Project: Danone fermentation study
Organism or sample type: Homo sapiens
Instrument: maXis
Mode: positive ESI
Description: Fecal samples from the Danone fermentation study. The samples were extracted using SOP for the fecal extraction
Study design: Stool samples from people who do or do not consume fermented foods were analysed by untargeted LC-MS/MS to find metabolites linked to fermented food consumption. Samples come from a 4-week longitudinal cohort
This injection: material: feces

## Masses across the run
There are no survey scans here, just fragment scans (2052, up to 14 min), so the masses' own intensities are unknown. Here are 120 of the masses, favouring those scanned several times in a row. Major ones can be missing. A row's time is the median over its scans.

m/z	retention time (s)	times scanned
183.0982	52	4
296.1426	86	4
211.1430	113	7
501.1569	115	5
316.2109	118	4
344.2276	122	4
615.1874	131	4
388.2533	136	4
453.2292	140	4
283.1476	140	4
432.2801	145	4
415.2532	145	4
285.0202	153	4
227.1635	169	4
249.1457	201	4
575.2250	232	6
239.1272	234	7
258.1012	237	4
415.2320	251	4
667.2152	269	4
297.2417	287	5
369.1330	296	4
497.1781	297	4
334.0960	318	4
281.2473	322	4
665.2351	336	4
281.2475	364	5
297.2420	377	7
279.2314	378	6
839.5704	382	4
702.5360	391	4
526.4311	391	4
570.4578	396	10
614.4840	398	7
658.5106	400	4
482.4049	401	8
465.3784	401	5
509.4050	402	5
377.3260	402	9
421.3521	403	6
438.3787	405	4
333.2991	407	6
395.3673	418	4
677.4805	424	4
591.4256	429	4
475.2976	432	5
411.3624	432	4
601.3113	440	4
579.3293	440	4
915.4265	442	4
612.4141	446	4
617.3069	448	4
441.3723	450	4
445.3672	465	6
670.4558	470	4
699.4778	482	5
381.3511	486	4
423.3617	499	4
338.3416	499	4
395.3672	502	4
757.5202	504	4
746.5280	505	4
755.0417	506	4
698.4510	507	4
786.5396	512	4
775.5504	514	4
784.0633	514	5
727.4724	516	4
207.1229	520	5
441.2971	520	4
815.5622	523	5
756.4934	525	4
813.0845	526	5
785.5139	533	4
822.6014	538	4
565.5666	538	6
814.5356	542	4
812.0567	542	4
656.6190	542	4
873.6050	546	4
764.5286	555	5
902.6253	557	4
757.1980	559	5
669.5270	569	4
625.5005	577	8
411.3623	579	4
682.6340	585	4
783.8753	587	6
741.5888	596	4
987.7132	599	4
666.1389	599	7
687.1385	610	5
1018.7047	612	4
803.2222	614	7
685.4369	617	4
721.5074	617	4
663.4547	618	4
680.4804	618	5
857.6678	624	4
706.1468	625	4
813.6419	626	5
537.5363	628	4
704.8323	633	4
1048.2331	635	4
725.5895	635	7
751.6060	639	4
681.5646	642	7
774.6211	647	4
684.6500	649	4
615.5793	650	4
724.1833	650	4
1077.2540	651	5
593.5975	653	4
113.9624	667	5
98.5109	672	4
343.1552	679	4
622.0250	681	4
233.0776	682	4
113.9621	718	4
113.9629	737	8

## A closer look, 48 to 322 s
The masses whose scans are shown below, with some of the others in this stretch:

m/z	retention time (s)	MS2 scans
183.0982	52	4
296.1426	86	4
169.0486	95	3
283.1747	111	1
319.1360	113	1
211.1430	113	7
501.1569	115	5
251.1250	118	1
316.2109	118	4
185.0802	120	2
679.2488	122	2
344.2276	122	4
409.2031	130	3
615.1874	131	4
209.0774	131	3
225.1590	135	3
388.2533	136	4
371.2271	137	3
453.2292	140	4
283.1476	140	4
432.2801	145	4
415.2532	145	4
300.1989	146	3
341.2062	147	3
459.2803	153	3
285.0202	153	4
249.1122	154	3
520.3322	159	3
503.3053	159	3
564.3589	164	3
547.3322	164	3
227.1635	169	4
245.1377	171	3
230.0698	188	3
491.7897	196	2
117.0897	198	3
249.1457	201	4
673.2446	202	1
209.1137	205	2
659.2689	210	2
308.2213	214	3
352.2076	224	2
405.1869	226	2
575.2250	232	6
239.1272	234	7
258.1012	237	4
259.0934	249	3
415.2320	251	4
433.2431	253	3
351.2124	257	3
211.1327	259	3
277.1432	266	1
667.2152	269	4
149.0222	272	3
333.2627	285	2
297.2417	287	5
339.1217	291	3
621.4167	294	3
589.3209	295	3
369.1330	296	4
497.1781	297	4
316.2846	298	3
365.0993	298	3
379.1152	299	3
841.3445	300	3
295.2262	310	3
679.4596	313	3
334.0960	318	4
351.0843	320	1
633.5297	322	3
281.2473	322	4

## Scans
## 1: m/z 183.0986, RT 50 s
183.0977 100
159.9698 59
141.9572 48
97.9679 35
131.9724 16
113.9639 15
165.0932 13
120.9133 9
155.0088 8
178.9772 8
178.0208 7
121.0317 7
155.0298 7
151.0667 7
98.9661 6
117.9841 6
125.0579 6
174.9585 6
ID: Likely inorganic or metal-containing ion.

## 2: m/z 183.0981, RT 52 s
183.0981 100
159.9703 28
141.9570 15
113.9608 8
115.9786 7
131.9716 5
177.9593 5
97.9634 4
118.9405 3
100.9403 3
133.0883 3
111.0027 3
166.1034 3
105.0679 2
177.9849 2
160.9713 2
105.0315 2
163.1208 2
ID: Likely inorganic or metal-containing ion.

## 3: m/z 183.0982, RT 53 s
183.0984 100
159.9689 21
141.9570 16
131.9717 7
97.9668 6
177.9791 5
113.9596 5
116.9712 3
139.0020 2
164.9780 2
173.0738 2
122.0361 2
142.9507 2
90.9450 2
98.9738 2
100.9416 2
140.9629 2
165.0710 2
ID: Likely inorganic or metal-containing ion.

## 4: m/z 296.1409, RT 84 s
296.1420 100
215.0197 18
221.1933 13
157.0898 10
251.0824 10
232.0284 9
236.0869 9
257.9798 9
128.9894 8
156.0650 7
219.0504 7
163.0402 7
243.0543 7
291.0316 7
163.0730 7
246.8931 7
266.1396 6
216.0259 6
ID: Composition C14H22N3O2S+; not identified further. A better scan would help confirm this.

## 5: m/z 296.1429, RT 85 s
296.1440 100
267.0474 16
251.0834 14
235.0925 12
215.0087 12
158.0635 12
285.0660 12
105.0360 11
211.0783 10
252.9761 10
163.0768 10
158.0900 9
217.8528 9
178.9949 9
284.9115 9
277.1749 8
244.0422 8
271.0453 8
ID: Best ion formula, uncertain: C14H22N3O2S+.

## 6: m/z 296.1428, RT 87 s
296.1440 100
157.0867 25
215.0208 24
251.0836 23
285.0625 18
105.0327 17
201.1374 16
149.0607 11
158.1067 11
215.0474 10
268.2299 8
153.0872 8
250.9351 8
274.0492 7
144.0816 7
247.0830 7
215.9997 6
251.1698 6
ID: Best ion formula, uncertain: C14H22N3O2S+.

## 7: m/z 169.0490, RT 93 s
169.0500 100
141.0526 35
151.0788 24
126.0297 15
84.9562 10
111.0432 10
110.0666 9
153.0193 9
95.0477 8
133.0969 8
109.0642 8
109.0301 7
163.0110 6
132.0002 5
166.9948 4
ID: C8H9O4+; most likely C8H8O4 as [M+H]+. No structure assigned.

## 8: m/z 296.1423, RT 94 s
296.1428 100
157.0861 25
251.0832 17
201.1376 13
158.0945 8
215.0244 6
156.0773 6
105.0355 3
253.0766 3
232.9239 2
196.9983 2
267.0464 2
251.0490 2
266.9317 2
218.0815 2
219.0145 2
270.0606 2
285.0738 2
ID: Composition C14H22N3O2S+; not identified further.

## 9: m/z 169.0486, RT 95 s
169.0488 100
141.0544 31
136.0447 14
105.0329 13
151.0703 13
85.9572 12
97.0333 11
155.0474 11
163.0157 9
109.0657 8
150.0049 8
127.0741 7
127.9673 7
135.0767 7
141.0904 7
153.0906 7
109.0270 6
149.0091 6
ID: Composition C8H9O4+; not identified further. A better scan would help confirm this.

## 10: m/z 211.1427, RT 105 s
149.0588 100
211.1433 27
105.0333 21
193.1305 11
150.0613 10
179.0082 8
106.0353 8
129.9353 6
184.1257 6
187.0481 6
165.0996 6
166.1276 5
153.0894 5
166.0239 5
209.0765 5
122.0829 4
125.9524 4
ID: Composition C11H19N2O2+; not identified further. A better scan would help confirm this. Much of the strong signal is not assigned to this ion.

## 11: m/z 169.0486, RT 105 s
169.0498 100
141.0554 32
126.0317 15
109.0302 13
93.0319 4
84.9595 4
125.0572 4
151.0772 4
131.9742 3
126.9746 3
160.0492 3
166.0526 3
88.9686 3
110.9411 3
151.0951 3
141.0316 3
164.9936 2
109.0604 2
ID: Composition C8H9O4+; not identified further. A better scan would help confirm this.

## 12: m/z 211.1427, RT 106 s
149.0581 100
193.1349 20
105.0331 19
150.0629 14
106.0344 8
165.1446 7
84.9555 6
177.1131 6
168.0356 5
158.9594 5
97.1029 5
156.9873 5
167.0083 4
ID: Best ion formula, uncertain: C11H19N2O2+. A better scan would help confirm this. Much of the strong signal is not assigned to this ion.

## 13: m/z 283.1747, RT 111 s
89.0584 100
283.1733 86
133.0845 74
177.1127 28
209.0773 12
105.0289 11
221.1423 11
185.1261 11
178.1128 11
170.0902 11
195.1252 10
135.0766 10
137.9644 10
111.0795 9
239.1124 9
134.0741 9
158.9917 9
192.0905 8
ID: Composition C12H27O7+; not identified further.

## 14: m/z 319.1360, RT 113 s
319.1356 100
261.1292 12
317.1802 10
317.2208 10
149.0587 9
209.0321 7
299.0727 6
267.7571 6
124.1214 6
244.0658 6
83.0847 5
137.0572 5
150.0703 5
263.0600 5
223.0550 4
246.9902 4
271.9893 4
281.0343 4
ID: Best ion formula, uncertain: C12H24NaO8+.

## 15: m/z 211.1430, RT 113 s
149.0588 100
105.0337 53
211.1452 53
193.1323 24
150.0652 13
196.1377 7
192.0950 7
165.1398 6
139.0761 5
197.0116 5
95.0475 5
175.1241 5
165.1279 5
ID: Composition C11H19N2O2+; not identified further.

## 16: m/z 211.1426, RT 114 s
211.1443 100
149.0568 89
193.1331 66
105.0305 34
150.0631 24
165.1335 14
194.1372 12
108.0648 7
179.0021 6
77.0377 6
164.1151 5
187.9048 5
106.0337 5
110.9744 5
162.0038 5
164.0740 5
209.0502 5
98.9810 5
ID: Composition C11H19N2O2+; not identified further. A better scan would help confirm this.

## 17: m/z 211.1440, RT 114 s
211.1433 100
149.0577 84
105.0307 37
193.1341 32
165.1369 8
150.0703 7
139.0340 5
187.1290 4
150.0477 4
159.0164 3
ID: Composition C11H19N2O2+; not identified further. A better scan would help confirm this.

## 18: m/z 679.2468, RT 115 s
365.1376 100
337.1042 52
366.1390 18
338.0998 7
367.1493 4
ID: Best ion formula, uncertain: C35H35N8O5S+. A better scan would help confirm this.
Chance of each structure for C35H34N8O5S [M+H]+: [C-]#[N+]C(=Cc1cc2c(s1)-c1ccc(N(C)CCOC(=O)NCc3ccc(COc4nc(N)nc5nc[nH]c45)cc3)cc1C2(C)C)C(=O)OC 0.19 | COC(=O)C(C#N)=Cc1cc2c(s1)-c1ccc(N(C)CCOC(=O)NCc3ccc(COc4nc(N)nc5nc[nH]c45)cc3)cc1C2(C)C 0.10 | something else 0.71

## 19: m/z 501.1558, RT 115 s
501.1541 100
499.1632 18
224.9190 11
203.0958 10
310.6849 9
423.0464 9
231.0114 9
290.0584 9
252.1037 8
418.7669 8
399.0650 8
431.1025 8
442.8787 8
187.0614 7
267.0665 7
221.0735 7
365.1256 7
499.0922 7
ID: Best ion formula, uncertain: C20H30NaO13+. A better scan would help confirm this.

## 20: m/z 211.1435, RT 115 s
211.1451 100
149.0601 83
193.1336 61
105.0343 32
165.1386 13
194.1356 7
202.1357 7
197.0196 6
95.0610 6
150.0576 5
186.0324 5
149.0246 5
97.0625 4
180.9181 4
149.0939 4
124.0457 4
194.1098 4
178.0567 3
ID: C11H19N2O2+; most likely C11H18N2O2 as [M+H]+. No structure assigned. A better scan would help confirm this.
Assigned peaks: 211.1451 C11H19N2O2+ precursor | 193.1336 C11H17N2O+ (H2O lost) | 165.1386 C10H17N2+ (CH2O2 lost) | 105.0343 C7H5O+ | 95.0610 C5H7N2+ (C6H12O2 lost)
Chance of each structure for C11H18N2O2 [M+H]+: 8-(1H-imidazol-5-yl)octanoic acid, O=C(O)CCCCCCCc1cnc[nH]1 0.34 | something else 0.66

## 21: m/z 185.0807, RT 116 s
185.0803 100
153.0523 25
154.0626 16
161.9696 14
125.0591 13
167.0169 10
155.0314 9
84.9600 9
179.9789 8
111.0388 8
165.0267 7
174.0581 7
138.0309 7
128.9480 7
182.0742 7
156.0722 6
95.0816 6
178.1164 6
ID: Composition C9H13O4+; not identified further.

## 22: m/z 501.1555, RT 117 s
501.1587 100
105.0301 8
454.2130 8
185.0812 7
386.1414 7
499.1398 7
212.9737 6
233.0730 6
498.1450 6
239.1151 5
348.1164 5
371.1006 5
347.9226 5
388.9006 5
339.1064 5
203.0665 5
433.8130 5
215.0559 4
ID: Best ion formula, uncertain: C20H30NaO13+. A better scan would help confirm this.

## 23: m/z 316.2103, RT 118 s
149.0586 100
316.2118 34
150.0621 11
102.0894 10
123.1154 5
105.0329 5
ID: Best ion formula, uncertain: C16H30NO5+. A better scan would help confirm this.
Assigned peaks: 316.2118 C16H30NO5+ precursor | 149.0586 C9H9O2+ | 105.0329 C7H5O+

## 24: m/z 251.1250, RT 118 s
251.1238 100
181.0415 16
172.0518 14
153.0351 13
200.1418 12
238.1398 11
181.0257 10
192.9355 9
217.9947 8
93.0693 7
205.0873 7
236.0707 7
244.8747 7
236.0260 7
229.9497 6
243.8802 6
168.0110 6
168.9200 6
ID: Best ion formula, uncertain: C12H20NaO4+. A better scan would help confirm this.

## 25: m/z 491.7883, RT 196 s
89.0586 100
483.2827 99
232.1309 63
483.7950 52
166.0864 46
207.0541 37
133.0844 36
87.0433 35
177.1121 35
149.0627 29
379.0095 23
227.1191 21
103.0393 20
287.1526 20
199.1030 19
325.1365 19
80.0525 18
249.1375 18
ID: Small ions: 103.0393 C4H7O3+, 87.0433 C4H7O2+.

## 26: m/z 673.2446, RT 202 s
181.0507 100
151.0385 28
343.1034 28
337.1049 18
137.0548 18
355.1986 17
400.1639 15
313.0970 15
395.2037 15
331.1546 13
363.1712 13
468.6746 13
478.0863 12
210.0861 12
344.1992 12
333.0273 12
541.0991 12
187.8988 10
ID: Best ion formula, uncertain: C34H41O14+. A better scan would help confirm this.

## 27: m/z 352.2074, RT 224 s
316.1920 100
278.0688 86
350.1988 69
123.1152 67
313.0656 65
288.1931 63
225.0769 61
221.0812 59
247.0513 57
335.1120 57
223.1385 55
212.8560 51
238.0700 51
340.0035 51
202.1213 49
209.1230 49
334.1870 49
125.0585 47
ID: Best ion formula, uncertain: C17H31NNaO5+. Another ion of the same compound would help confirm this.

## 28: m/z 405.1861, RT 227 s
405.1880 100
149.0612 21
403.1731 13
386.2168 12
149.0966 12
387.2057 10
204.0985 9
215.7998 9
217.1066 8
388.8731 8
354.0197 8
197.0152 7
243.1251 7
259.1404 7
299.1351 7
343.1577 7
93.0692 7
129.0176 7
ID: Small ions: 149.0966 C10H13O+, 93.0692 C7H9+.

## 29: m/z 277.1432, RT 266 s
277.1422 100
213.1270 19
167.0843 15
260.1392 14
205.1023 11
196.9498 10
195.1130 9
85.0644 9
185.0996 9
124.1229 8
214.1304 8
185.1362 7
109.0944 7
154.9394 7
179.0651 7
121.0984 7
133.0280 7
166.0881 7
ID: Composition C16H21O4+; not identified further.

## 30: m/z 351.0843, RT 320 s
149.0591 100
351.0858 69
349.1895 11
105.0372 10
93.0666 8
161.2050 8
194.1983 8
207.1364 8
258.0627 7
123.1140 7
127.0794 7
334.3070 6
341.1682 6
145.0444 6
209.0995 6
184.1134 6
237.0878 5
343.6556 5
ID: Composition C18H16NaO6+; not identified further.
Assigned peaks: 351.0858 C18H16NaO6+ precursor | 237.0878 C14H14NaO2+ (C4H2O4 lost) | 149.0591 C9H9O2+

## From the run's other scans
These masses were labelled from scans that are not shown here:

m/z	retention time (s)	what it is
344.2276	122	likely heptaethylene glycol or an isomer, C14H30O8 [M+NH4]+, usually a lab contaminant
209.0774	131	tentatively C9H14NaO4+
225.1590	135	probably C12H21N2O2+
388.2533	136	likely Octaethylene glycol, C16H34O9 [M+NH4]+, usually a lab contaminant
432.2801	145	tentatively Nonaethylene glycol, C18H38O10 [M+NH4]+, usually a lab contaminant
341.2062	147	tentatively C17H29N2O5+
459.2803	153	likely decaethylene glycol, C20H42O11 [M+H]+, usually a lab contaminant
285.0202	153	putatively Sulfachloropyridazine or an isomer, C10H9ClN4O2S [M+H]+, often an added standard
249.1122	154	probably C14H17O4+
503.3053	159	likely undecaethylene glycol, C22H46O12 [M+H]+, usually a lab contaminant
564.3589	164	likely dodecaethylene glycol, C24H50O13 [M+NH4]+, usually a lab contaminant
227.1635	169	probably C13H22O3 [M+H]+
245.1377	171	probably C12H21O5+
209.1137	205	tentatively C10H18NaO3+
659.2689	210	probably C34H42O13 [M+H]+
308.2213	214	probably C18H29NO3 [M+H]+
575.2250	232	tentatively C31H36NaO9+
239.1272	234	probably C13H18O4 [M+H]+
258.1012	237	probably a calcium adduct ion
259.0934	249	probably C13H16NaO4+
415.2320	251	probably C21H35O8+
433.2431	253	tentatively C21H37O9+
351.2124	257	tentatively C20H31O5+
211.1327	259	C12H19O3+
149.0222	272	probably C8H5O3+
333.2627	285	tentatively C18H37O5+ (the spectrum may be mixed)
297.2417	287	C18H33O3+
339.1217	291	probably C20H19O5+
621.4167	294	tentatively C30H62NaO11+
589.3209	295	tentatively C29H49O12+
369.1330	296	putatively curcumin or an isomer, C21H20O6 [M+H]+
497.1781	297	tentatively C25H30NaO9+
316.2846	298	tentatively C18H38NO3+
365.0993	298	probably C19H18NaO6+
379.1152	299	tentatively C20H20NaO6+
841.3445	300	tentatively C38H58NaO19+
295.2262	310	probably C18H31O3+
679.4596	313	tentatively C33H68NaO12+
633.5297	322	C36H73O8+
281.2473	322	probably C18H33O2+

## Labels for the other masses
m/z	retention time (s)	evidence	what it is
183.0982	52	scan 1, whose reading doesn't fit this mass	unassigned
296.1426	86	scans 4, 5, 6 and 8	probably C14H22N3O2S+
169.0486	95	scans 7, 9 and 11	probably C8H8O4 [M+H]+
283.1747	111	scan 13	probably C12H27O7+
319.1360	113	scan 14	tentatively C12H24NaO8+
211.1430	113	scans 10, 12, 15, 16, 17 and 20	probably C11H18N2O2 [M+H]+
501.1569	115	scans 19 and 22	tentatively C20H30NaO13+
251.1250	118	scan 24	tentatively C12H20NaO4+
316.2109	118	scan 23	tentatively C16H30NO5+
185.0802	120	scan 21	probably C9H13O4+
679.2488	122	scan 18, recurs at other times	tentatively C35H35N8O5S+ (perhaps background, or a peak's tail)
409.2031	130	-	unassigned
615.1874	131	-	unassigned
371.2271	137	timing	probably [M+H]+ of the molecule that gives 388.2533 (likely Octaethylene glycol), usually a lab contaminant
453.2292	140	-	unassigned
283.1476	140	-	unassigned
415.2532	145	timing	probably [M+H]+ of the molecule that gives 432.2801 (tentatively Nonaethylene glycol), usually a lab contaminant
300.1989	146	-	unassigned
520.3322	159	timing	probably [M+NH4]+ of the molecule that gives 503.3053 (likely undecaethylene glycol), usually a lab contaminant
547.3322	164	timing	probably [M+H]+ of the molecule that gives 564.3589 (likely dodecaethylene glycol), usually a lab contaminant
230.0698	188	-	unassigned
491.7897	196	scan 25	unassigned
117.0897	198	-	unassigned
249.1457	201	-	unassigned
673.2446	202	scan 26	tentatively C34H41O14+
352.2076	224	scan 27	tentatively C17H31NNaO5+
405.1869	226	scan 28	unassigned
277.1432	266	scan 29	probably C16H21O4+
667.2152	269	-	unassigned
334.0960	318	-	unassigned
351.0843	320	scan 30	C18H16NaO6+

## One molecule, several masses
- At 136 s, 2 masses probably come from one molecule, likely Octaethylene glycol (C16H34O9), usually a lab contaminant: 388.2533 [M+NH4]+ and 371.2271 [M+H]+.
- At 145 s, 2 masses probably come from one molecule, tentatively Nonaethylene glycol (C18H38O10), usually a lab contaminant: 432.2801 [M+NH4]+ and 415.2532 [M+H]+.
- At 159 s, 2 masses probably come from one molecule, likely undecaethylene glycol (C22H46O12), usually a lab contaminant: 503.3053 [M+H]+ and 520.3322 [M+NH4]+.
- At 164 s, 2 masses probably come from one molecule, likely dodecaethylene glycol (C24H50O13), usually a lab contaminant: 564.3589 [M+NH4]+ and 547.3322 [M+H]+.